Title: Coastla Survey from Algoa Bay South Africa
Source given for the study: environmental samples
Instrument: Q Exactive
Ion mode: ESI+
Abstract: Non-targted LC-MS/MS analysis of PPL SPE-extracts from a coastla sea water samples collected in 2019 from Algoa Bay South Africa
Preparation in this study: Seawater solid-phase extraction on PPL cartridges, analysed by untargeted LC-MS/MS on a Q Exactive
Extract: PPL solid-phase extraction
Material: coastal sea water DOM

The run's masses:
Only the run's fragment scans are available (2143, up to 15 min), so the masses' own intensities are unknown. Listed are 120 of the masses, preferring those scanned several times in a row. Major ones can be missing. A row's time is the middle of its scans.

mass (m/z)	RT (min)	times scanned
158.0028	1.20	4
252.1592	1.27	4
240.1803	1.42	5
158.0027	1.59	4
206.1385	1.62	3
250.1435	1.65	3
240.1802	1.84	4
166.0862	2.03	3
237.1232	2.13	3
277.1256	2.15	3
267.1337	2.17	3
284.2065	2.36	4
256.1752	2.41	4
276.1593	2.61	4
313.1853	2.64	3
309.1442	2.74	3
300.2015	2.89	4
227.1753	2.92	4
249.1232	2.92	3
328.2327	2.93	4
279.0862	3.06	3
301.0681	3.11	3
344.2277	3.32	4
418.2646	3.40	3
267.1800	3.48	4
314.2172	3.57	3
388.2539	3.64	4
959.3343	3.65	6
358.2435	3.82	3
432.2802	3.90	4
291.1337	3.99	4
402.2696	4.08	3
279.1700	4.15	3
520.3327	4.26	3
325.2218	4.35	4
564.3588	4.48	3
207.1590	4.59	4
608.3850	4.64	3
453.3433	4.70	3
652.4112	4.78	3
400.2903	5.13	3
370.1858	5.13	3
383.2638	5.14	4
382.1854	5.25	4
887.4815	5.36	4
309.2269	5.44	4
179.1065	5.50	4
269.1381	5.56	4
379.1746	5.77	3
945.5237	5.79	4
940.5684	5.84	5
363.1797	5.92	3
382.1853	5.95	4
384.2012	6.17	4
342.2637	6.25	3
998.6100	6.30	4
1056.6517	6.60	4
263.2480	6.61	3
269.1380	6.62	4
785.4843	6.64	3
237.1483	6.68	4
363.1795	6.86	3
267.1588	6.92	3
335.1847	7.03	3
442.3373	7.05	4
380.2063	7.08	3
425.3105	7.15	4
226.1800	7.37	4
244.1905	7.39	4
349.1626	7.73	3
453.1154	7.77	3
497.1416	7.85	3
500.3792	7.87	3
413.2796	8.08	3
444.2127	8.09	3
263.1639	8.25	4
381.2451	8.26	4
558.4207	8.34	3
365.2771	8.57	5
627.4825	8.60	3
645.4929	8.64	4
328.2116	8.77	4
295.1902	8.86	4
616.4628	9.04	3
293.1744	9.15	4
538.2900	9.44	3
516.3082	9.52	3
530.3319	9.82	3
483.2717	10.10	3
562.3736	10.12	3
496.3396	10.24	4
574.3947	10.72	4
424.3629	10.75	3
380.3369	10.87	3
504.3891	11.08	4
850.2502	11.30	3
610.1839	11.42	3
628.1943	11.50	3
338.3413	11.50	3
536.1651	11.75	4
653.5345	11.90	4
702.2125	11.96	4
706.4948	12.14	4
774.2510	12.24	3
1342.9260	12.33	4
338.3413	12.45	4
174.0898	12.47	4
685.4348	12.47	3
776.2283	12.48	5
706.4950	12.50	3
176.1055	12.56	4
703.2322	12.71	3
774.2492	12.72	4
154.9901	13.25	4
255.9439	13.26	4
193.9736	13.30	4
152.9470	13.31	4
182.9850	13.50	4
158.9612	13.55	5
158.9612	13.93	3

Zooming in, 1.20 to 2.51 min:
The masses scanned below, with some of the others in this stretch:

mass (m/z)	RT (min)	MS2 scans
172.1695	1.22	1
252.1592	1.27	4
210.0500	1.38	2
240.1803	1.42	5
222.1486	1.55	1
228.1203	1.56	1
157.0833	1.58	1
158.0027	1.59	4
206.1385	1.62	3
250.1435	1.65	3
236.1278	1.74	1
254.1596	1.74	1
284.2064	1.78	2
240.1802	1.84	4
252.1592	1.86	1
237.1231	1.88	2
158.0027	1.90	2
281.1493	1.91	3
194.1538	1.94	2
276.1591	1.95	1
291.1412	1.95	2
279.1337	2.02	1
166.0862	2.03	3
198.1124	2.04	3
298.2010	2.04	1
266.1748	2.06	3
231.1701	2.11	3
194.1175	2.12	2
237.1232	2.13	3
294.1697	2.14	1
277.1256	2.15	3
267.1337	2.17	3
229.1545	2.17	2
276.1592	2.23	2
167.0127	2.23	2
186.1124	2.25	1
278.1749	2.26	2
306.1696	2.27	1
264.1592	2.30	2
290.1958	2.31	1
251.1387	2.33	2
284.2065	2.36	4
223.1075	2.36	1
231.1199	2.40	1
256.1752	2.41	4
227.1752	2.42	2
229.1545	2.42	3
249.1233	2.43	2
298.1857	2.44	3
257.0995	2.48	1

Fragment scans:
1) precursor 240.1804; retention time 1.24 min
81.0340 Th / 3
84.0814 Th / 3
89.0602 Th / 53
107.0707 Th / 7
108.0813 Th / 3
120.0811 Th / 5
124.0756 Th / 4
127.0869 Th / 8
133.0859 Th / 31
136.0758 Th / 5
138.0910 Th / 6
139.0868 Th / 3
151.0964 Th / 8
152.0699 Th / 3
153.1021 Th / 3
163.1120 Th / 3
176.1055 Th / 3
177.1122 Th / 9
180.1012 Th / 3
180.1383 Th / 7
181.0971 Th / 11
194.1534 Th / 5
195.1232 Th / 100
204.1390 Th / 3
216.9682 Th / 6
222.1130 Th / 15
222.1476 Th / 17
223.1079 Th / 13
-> Likely formula C10H22O5 ([M+NH4]+, ion C10H26NO5+). Confidence 0.89. Class: Organooxygen compounds.
Candidates for C10H22O5 [M+NH4]+, with the chance of each: 3,6,9,12-Tetraoxatetradecan-1-ol, CCOCCOCCOCCOCCO 0.43; other 0.57
Peak formulas, by exact mass: 89.0602 C4H9O2+; 107.0707 C4H11O3+; 151.0964 C6H15O4+ (loss of C4H11NO); 177.1122 C8H17O4+; 195.1232 C8H19O5+ (loss of C2H7N)

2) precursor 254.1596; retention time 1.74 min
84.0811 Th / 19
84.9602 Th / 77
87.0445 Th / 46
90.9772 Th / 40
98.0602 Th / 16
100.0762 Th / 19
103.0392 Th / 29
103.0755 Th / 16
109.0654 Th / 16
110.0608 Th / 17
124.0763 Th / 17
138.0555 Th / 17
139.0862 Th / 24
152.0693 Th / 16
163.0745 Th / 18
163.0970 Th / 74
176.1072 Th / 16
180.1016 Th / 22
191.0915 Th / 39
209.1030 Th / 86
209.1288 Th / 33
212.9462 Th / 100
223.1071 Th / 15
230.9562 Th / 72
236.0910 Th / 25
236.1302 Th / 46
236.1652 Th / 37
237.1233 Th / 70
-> The ion is C10H24NO6+. This scan alone may not settle the call.

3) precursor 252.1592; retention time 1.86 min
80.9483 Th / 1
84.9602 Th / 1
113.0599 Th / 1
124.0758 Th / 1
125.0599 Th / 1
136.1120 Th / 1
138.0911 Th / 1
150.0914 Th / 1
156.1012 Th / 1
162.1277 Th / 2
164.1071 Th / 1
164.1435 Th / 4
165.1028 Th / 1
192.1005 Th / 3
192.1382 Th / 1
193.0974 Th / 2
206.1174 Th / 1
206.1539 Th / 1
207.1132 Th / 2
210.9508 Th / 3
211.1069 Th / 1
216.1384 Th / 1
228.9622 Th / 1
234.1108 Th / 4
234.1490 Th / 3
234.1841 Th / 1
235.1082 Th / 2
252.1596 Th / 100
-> The ion is C14H22NO3+. Confidence 0.97.
Peak formulas, by exact mass: 113.0599 C6H9O2+; 124.0758 C7H10NO+; 125.0599 C7H9O2+; 136.1120 C9H14N+; 138.0911 C8H12NO+; 150.0914 C9H12NO+; 162.1277 C11H16N+ (loss of C3H6O3); 164.1071 C10H14NO+ (loss of C4H8O2); 164.1435 C11H18N+ (loss of C3H4O3); 192.1382 C12H18NO+ (loss of C2H4O2); 206.1174 C12H16NO2+ (loss of C2H6O); 206.1539 C13H20NO+ (loss of CH2O2); 216.1384 C14H18NO+ (loss of 2 H2O); 234.1490 C14H20NO2+ (loss of H2O); 252.1596 C14H22NO3+ precursor

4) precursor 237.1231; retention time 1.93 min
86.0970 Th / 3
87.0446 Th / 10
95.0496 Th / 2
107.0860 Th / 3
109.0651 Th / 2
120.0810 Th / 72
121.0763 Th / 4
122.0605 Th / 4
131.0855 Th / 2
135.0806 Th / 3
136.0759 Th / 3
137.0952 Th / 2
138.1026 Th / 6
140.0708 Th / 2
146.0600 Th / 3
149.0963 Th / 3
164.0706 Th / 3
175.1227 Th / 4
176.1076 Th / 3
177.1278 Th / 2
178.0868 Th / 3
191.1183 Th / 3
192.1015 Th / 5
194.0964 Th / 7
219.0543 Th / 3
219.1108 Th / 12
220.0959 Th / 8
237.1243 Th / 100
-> Likely formula C12H16N2O3 ([M+H]+, ion C12H17N2O3+). Confidence 0.90.
Peak formulas, by exact mass: 86.0970 C5H12N+; 87.0446 C4H7O2+; 107.0860 C8H11+; 120.0810 C8H10N+; 121.0763 C7H9N2+; 122.0605 C7H8NO+; 135.0806 C9H11O+; 136.0759 C8H10NO+; 146.0600 C9H8NO+ (loss of C3H9NO2); 175.1227 C11H15N2+ (loss of CH2O3); 176.1076 C11H14NO+ (loss of CH3NO2); 178.0868 C10H12NO2+ (loss of C2H5NO); 191.1183 C11H15N2O+ (loss of CH2O2); 192.1015 C11H14NO2+ (loss of CH3NO); 237.1243 C12H17N2O3+ precursor

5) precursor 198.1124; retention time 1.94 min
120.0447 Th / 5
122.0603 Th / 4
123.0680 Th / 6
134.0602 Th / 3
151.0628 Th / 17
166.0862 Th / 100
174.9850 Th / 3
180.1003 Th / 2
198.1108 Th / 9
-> Likely formula C10H15NO3 ([M+H]+, ion C10H16NO3+). Confidence 0.98.
Peak formulas, by exact mass: 120.0447 C7H6NO+; 122.0603 C7H8NO+ (loss of C3H8O2); 151.0628 C8H9NO2+•; 166.0862 C9H12NO2+ (loss of CH4O); 198.1108 C10H16NO3+ precursor

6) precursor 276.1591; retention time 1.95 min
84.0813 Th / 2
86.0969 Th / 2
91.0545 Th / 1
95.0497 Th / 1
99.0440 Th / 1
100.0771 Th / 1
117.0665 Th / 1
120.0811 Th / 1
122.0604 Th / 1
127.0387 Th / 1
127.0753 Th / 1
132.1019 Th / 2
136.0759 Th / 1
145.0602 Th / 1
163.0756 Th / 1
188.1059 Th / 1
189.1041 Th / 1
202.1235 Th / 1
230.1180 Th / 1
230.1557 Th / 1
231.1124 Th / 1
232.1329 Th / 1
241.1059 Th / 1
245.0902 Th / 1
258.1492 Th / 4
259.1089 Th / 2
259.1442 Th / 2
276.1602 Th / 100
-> The ion is C16H22NO3+. Confidence 0.98.
Candidates for C16H21NO3 [M+H]+, with the chance of each: 2-[[(E)-hept-2-enoyl]amino]-3-phenylpropanoic acid, CCCCC=CC(=O)NC(Cc1ccccc1)C(=O)O 0.07; Annotine, CC12CC34C5CCCN3CC=CC4(O)C1CC5OC2=O 0.06; N-(cyclohexylcarbonyl)phenylalanine, O=C(NC(Cc1ccccc1)C(=O)O)C1CCCCC1 0.04; other 0.83
Peak formulas, by exact mass: 84.0813 C5H10N+; 86.0969 C5H12N+; 91.0545 C7H7+; 95.0497 C6H7O+; 99.0440 C5H7O2+; 120.0811 C8H10N+; 122.0604 C7H8NO+; 127.0387 C6H7O3+; 127.0753 C7H11O2+; 132.1019 C6H14NO2+; 136.0759 C8H10NO+; 163.0756 C10H11O2+; 202.1235 C13H16NO+ (loss of C3H6O2); 230.1180 C14H16NO2+ (loss of C2H6O); 232.1329 C14H18NO2+ (loss of C2H4O); 258.1492 C16H20NO2+ (loss of H2O); 276.1602 C16H22NO3+ precursor

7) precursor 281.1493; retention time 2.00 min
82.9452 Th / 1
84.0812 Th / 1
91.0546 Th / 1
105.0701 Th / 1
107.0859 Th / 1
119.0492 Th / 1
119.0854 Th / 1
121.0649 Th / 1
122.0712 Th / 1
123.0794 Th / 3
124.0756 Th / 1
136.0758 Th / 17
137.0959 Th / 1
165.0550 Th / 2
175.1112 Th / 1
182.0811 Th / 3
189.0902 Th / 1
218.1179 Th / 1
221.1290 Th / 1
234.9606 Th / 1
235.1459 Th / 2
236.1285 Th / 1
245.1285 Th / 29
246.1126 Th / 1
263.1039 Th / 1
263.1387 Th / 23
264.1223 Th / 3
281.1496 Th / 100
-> The ion is C14H21N2O4+. Confidence 1.00.
Peak formulas, by exact mass: 91.0546 C7H7+; 119.0492 C8H7O+; 136.0758 C8H10NO+; 165.0550 C9H9O3+; 182.0811 C9H12NO3+ (loss of C5H9NO); 221.1290 C12H17N2O2+ (loss of C2H4O2); 245.1285 C14H17N2O2+ (loss of 2 H2O); 263.1387 C14H19N2O3+ (loss of H2O); 281.1496 C14H21N2O4+ precursor

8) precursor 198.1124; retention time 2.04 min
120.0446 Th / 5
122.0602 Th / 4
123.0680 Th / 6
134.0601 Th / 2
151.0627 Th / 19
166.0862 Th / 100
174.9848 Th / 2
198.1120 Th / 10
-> The ion is C10H16NO3+. Confidence 1.00.
Peak formulas, by exact mass: 120.0446 C7H6NO+; 122.0602 C7H8NO+ (loss of C3H8O2); 151.0627 C8H9NO2+•; 166.0862 C9H12NO2+ (loss of CH4O); 198.1120 C10H16NO3+ precursor

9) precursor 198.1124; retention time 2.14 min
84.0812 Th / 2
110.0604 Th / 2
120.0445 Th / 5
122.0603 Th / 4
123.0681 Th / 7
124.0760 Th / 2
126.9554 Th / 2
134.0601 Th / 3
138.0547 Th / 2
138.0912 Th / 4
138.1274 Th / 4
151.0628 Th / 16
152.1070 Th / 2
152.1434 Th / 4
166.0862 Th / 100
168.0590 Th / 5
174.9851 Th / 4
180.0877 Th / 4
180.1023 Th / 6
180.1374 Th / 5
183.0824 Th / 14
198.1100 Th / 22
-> Likely formula C10H15NO3 ([M+H]+, ion C10H16NO3+). Confidence 0.94.
Peak formulas, by exact mass: 120.0445 C7H6NO+; 138.0912 C8H12NO+ (loss of C2H4O2); 151.0628 C8H9NO2+•; 166.0862 C9H12NO2+ (loss of CH4O); 180.1023 C10H14NO2+ (loss of H2O)

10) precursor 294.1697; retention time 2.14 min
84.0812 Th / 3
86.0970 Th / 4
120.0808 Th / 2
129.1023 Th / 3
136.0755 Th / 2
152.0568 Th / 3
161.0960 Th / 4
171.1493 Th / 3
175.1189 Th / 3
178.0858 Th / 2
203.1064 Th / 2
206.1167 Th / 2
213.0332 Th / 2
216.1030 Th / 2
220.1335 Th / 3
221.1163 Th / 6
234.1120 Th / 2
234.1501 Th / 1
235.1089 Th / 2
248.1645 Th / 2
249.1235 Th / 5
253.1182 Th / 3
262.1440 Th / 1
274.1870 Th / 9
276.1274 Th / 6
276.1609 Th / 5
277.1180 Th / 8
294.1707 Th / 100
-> Best ion formula, uncertain: C16H24NO4+.

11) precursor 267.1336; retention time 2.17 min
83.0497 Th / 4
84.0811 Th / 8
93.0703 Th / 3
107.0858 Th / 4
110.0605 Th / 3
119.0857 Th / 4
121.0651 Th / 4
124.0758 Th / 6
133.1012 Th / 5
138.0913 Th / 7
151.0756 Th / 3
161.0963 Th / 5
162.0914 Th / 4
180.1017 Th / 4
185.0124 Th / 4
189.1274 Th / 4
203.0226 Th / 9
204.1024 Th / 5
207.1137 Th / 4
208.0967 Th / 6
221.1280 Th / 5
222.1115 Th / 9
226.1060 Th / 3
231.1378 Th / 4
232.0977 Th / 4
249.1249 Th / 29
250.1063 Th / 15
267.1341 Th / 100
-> The ion is C13H19N2O4+. Confidence 0.97.
Peak formulas, by exact mass: 83.0497 C5H7O+; 84.0811 C5H10N+; 93.0703 C7H9+; 107.0858 C8H11+; 110.0605 C6H8NO+; 119.0857 C9H11+; 121.0651 C8H9O+; 124.0758 C7H10NO+; 133.1012 C10H13+; 138.0913 C8H12NO+; 151.0756 C9H11O2+; 161.0963 C11H13O+; 162.0914 C10H12NO+; 180.1017 C10H14NO2+ (loss of C3H5NO2); 204.1024 C12H14NO2+ (loss of CH5NO2); 207.1137 C11H15N2O2+ (loss of C2H4O2); 208.0967 C11H14NO3+ (loss of C2H5NO); 232.0977 C13H14NO3+ (loss of H2O + NH3); 249.1249 C13H17N2O3+ (loss of H2O); 267.1341 C13H19N2O4+ precursor

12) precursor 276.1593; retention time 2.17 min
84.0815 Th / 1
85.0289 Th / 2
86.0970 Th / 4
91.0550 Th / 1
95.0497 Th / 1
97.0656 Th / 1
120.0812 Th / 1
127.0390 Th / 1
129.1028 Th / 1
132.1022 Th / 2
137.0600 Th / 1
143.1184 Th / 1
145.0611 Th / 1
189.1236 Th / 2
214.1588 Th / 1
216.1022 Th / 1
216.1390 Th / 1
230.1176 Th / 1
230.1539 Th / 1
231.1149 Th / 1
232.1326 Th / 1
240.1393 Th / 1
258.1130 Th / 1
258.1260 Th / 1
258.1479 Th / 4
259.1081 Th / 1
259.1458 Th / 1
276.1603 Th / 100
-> The ion is C16H22NO3+. Confidence 0.95.
Candidates for C16H21NO3 [M+H]+, with the chance of each: Annotine, CC12CC34C5CCCN3CC=CC4(O)C1CC5OC2=O 0.14; CN1C2CCC1C(C(=O)O)C(O)C2Cc1ccccc1 0.03; other 0.83
Peak formulas, by exact mass: 84.0815 C5H10N+; 85.0289 C4H5O2+; 86.0970 C5H12N+; 91.0550 C7H7+; 95.0497 C6H7O+; 97.0656 C6H9O+; 120.0812 C8H10N+; 127.0390 C6H7O3+; 132.1022 C6H14NO2+; 137.0600 C8H9O2+; 214.1588 C15H20N+ (loss of CH2O3); 216.1022 C13H14NO2+ (loss of C3H8O); 216.1390 C14H18NO+ (loss of C2H4O2); 230.1176 C14H16NO2+ (loss of C2H6O); 230.1539 C15H20NO+ (loss of CH2O2); 240.1393 C16H18NO+ (loss of 2 H2O); 258.1260 C16H18O3+•; 276.1603 C16H22NO3+ precursor

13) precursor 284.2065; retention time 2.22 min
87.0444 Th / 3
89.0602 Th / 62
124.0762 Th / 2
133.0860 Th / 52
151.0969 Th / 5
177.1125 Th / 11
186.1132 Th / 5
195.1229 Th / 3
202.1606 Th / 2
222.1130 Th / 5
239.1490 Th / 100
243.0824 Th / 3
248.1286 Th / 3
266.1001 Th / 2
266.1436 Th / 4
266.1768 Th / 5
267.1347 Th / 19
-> Likely formula C12H26O6 ([M+NH4]+, ion C12H30NO6+). Confidence 0.90. Class: Organooxygen compounds.
Candidates for C12H26O6 [M+NH4]+, with the chance of each: 3,6,9,12,15-Pentaoxaheptadecan-1-ol, CCOCCOCCOCCOCCOCCO 0.41; other 0.59
Peak formulas, by exact mass: 89.0602 C4H9O2+; 133.0860 C6H13O3+; 151.0969 C6H15O4+; 186.1132 C9H16NO3+; 239.1490 C10H23O6+ (loss of C2H7N)

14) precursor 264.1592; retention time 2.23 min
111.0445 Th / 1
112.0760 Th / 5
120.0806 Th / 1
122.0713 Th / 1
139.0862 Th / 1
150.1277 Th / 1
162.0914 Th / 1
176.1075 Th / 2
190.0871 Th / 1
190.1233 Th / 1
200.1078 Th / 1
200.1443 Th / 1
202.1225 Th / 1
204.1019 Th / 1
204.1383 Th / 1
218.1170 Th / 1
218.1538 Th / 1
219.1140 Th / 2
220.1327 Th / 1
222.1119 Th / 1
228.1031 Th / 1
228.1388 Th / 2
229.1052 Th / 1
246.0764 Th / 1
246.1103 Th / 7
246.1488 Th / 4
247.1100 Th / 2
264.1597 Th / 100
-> The ion is C15H22NO3+. Confidence 1.00.
Peak formulas, by exact mass: 111.0445 C6H7O2+; 112.0760 C6H10NO+; 120.0806 C8H10N+; 150.1277 C10H16N+; 162.0914 C10H12NO+; 176.1075 C11H14NO+ (loss of C4H8O2); 190.0871 C11H12NO2+ (loss of C4H10O); 190.1233 C12H16NO+ (loss of C3H6O2); 200.1078 C13H14NO+; 200.1443 C14H18N+ (loss of CH2O2 + H2O); 202.1225 C13H16NO+ (loss of C2H6O2); 204.1019 C12H14NO2+ (loss of C3H8O); 204.1383 C13H18NO+ (loss of C2H4O2); 218.1538 C14H20NO+ (loss of CH2O2); 228.1388 C15H18NO+ (loss of 2 H2O); 246.1488 C15H20NO2+ (loss of H2O); 264.1597 C15H22NO3+ precursor

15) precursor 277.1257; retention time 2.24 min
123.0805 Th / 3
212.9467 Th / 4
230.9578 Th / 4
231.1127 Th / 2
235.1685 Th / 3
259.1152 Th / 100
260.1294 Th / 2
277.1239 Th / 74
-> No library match. Formula candidates: C16H21O2S+ 0.51; C10H22NaO7+ 0.10. Top candidate: [M+H]+ of C16H20O2S. Mass differences fit H2O to 259.1152.

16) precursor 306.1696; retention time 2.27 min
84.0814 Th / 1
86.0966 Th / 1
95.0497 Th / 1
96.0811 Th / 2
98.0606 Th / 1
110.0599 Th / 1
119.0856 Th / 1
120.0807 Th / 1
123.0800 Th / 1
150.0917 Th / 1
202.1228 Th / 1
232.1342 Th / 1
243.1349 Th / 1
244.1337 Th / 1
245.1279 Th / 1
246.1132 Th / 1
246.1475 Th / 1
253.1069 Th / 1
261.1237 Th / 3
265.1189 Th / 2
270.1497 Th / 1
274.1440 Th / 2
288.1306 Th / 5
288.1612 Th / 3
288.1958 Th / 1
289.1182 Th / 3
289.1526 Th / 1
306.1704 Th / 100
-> Best ion formula, uncertain: C17H24NO4+. Confidence 0.83.
Peak formulas, by exact mass: 84.0814 C5H10N+; 86.0966 C5H12N+; 95.0497 C6H7O+; 96.0811 C6H10N+; 98.0606 C5H8NO+; 110.0599 C6H8NO+; 119.0856 C9H11+; 120.0807 C8H10N+; 123.0800 C8H11O+; 150.0917 C9H12NO+; 202.1228 C13H16NO+; 232.1342 C14H18NO2+ (loss of C3H6O2); 244.1337 C15H18NO2+ (loss of C2H6O2); 246.1132 C14H16NO3+ (loss of C3H8O); 270.1497 C17H20NO2+ (loss of 2 H2O); 274.1440 C16H20NO3+ (loss of CH4O); 288.1612 C17H22NO3+ (loss of H2O); 306.1704 C17H24NO4+ precursor

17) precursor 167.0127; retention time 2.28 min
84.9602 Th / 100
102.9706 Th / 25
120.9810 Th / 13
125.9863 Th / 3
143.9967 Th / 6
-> Likely inorganic or metal-containing ion. Confidence 0.80.

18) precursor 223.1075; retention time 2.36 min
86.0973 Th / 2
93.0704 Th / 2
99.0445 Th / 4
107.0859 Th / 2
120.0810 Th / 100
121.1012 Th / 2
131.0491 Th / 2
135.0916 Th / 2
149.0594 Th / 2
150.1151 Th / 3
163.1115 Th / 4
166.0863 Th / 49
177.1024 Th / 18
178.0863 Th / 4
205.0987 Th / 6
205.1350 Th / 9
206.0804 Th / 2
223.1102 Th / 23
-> The ion is C11H15N2O3+. Confidence 1.00. Class: Carboxylic acids and derivatives.
Peak formulas, by exact mass: 120.0810 C8H10N+; 166.0863 C9H12NO2+ (loss of C2H3NO); 177.1024 C10H13N2O+ (loss of CH2O2); 223.1102 C11H15N2O3+ precursor

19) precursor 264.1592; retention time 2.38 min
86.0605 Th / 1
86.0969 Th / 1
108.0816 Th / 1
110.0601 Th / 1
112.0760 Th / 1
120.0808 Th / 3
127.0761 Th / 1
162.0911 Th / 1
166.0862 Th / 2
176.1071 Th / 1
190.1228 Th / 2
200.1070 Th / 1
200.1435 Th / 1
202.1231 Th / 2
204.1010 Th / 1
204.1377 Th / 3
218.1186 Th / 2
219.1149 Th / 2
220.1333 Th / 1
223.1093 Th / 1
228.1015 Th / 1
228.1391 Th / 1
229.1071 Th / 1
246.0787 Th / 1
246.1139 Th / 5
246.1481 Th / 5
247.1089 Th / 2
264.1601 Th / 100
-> Likely formula C15H21NO3 ([M+H]+, ion C15H22NO3+). Confidence 0.82.
Peak formulas, by exact mass: 86.0605 C4H8NO+; 86.0969 C5H12N+; 108.0816 C7H10N+; 110.0601 C6H8NO+; 112.0760 C6H10NO+; 120.0808 C8H10N+; 127.0761 C7H11O2+; 162.0911 C10H12NO+; 166.0862 C9H12NO2+ (loss of C6H10O); 176.1071 C11H14NO+ (loss of C4H8O2); 190.1228 C12H16NO+ (loss of C3H6O2); 200.1070 C13H14NO+; 200.1435 C14H18N+ (loss of CH2O2 + H2O); 202.1231 C13H16NO+ (loss of C2H6O2); 218.1186 C13H16NO2+ (loss of C2H6O); 220.1333 C13H18NO2+ (loss of C2H4O); 228.1391 C15H18NO+ (loss of 2 H2O); 264.1601 C15H22NO3+ precursor

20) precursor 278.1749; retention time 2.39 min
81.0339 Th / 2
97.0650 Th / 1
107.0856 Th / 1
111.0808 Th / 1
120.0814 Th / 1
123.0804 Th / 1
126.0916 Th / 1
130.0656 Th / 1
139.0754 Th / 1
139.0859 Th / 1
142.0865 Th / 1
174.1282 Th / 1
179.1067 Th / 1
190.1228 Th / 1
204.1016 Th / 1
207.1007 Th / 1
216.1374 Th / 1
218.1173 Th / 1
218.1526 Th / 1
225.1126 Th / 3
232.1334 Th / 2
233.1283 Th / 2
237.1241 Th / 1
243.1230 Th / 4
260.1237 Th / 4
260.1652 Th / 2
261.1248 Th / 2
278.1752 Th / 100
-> Best ion formula, uncertain: C16H24NO3+. Confidence 0.85.
Peak formulas, by exact mass: 81.0339 C5H5O+; 97.0650 C6H9O+; 107.0856 C8H11+; 111.0808 C7H11O+; 120.0814 C8H10N+; 123.0804 C8H11O+; 126.0916 C7H12NO+; 130.0656 C9H8N+; 139.0754 C8H11O2+; 142.0865 C7H12NO2+; 174.1282 C12H16N+; 179.1067 C11H15O2+ (loss of C5H9NO); 190.1228 C12H16NO+ (loss of C4H8O2); 204.1016 C12H14NO2+ (loss of C4H10O); 218.1173 C13H16NO2+ (loss of C3H8O); 232.1334 C14H18NO2+ (loss of C2H6O); 260.1652 C16H22NO2+ (loss of H2O); 278.1752 C16H24NO3+ precursor

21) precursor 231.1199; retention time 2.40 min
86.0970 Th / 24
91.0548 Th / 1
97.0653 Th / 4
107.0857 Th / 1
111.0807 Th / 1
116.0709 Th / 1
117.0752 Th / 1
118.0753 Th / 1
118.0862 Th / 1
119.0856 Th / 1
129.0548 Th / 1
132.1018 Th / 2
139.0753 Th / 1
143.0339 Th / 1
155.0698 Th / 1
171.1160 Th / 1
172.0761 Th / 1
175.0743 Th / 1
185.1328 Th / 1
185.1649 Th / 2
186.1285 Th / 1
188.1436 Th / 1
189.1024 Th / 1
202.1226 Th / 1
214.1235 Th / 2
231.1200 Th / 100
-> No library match. No formula scored well.

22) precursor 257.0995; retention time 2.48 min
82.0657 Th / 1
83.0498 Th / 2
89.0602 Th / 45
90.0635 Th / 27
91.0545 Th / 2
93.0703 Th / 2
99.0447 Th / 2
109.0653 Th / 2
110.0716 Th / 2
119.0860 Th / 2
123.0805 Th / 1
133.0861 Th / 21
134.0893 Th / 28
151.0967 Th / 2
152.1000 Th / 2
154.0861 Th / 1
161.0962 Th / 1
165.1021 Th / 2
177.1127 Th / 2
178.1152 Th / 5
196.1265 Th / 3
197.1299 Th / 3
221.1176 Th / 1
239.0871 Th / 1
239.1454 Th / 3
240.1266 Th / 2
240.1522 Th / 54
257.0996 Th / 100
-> Best ion formula, uncertain: C10H18NaO6+. Another ion of the same compound would help confirm this.

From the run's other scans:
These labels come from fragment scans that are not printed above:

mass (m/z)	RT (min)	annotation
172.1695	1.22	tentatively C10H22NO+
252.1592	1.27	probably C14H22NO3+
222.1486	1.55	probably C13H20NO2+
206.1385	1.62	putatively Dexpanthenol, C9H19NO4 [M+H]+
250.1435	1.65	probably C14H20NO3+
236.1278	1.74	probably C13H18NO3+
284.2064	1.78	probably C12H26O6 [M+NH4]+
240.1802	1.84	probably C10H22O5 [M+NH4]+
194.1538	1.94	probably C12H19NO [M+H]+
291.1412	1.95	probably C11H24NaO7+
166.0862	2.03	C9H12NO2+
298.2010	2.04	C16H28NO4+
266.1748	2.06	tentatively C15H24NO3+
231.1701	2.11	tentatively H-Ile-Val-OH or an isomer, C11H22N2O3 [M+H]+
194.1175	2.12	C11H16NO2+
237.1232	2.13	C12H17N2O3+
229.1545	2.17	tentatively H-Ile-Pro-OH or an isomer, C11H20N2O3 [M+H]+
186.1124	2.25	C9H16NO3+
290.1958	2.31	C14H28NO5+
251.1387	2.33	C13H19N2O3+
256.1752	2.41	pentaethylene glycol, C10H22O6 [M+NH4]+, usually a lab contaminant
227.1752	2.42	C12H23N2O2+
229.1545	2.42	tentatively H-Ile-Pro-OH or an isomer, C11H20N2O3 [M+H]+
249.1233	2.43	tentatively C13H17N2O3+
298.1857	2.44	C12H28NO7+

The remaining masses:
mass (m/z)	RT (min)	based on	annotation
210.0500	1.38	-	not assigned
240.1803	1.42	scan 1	probably C10H22O5 [M+NH4]+
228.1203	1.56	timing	probably [M+Na]+ of the molecule that gives 206.1385 (putatively Dexpanthenol)
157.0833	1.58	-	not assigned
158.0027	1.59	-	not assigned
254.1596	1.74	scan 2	probably C10H24NO6+
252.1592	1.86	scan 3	C14H22NO3+
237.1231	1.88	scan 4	probably C12H16N2O3 [M+H]+
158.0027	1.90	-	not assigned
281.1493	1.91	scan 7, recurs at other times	C14H21N2O4+ (perhaps background, or a peak's tail)
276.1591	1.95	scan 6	C16H22NO3+
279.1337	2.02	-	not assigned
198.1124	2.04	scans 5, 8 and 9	probably C10H15NO3 [M+H]+
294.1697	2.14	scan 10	tentatively C16H24NO4+
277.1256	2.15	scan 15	not assigned
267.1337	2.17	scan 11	C13H19N2O4+
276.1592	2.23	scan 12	C16H22NO3+
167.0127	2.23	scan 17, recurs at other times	probably an inorganic or metal-containing ion (perhaps background, or a peak's tail)
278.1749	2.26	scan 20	tentatively C16H24NO3+
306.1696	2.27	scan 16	tentatively C17H24NO4+
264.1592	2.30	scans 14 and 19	probably C15H21NO3 [M+H]+
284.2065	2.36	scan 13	probably C12H26O6 [M+NH4]+
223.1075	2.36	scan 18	C11H15N2O3+
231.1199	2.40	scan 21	not assigned
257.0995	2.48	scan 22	tentatively C10H18NaO6+

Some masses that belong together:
- At 1.62 min, 2 masses probably come from one molecule, putatively Dexpanthenol (C9H19NO4): 206.1385 [M+H]+ and 228.1203 [M+Na]+.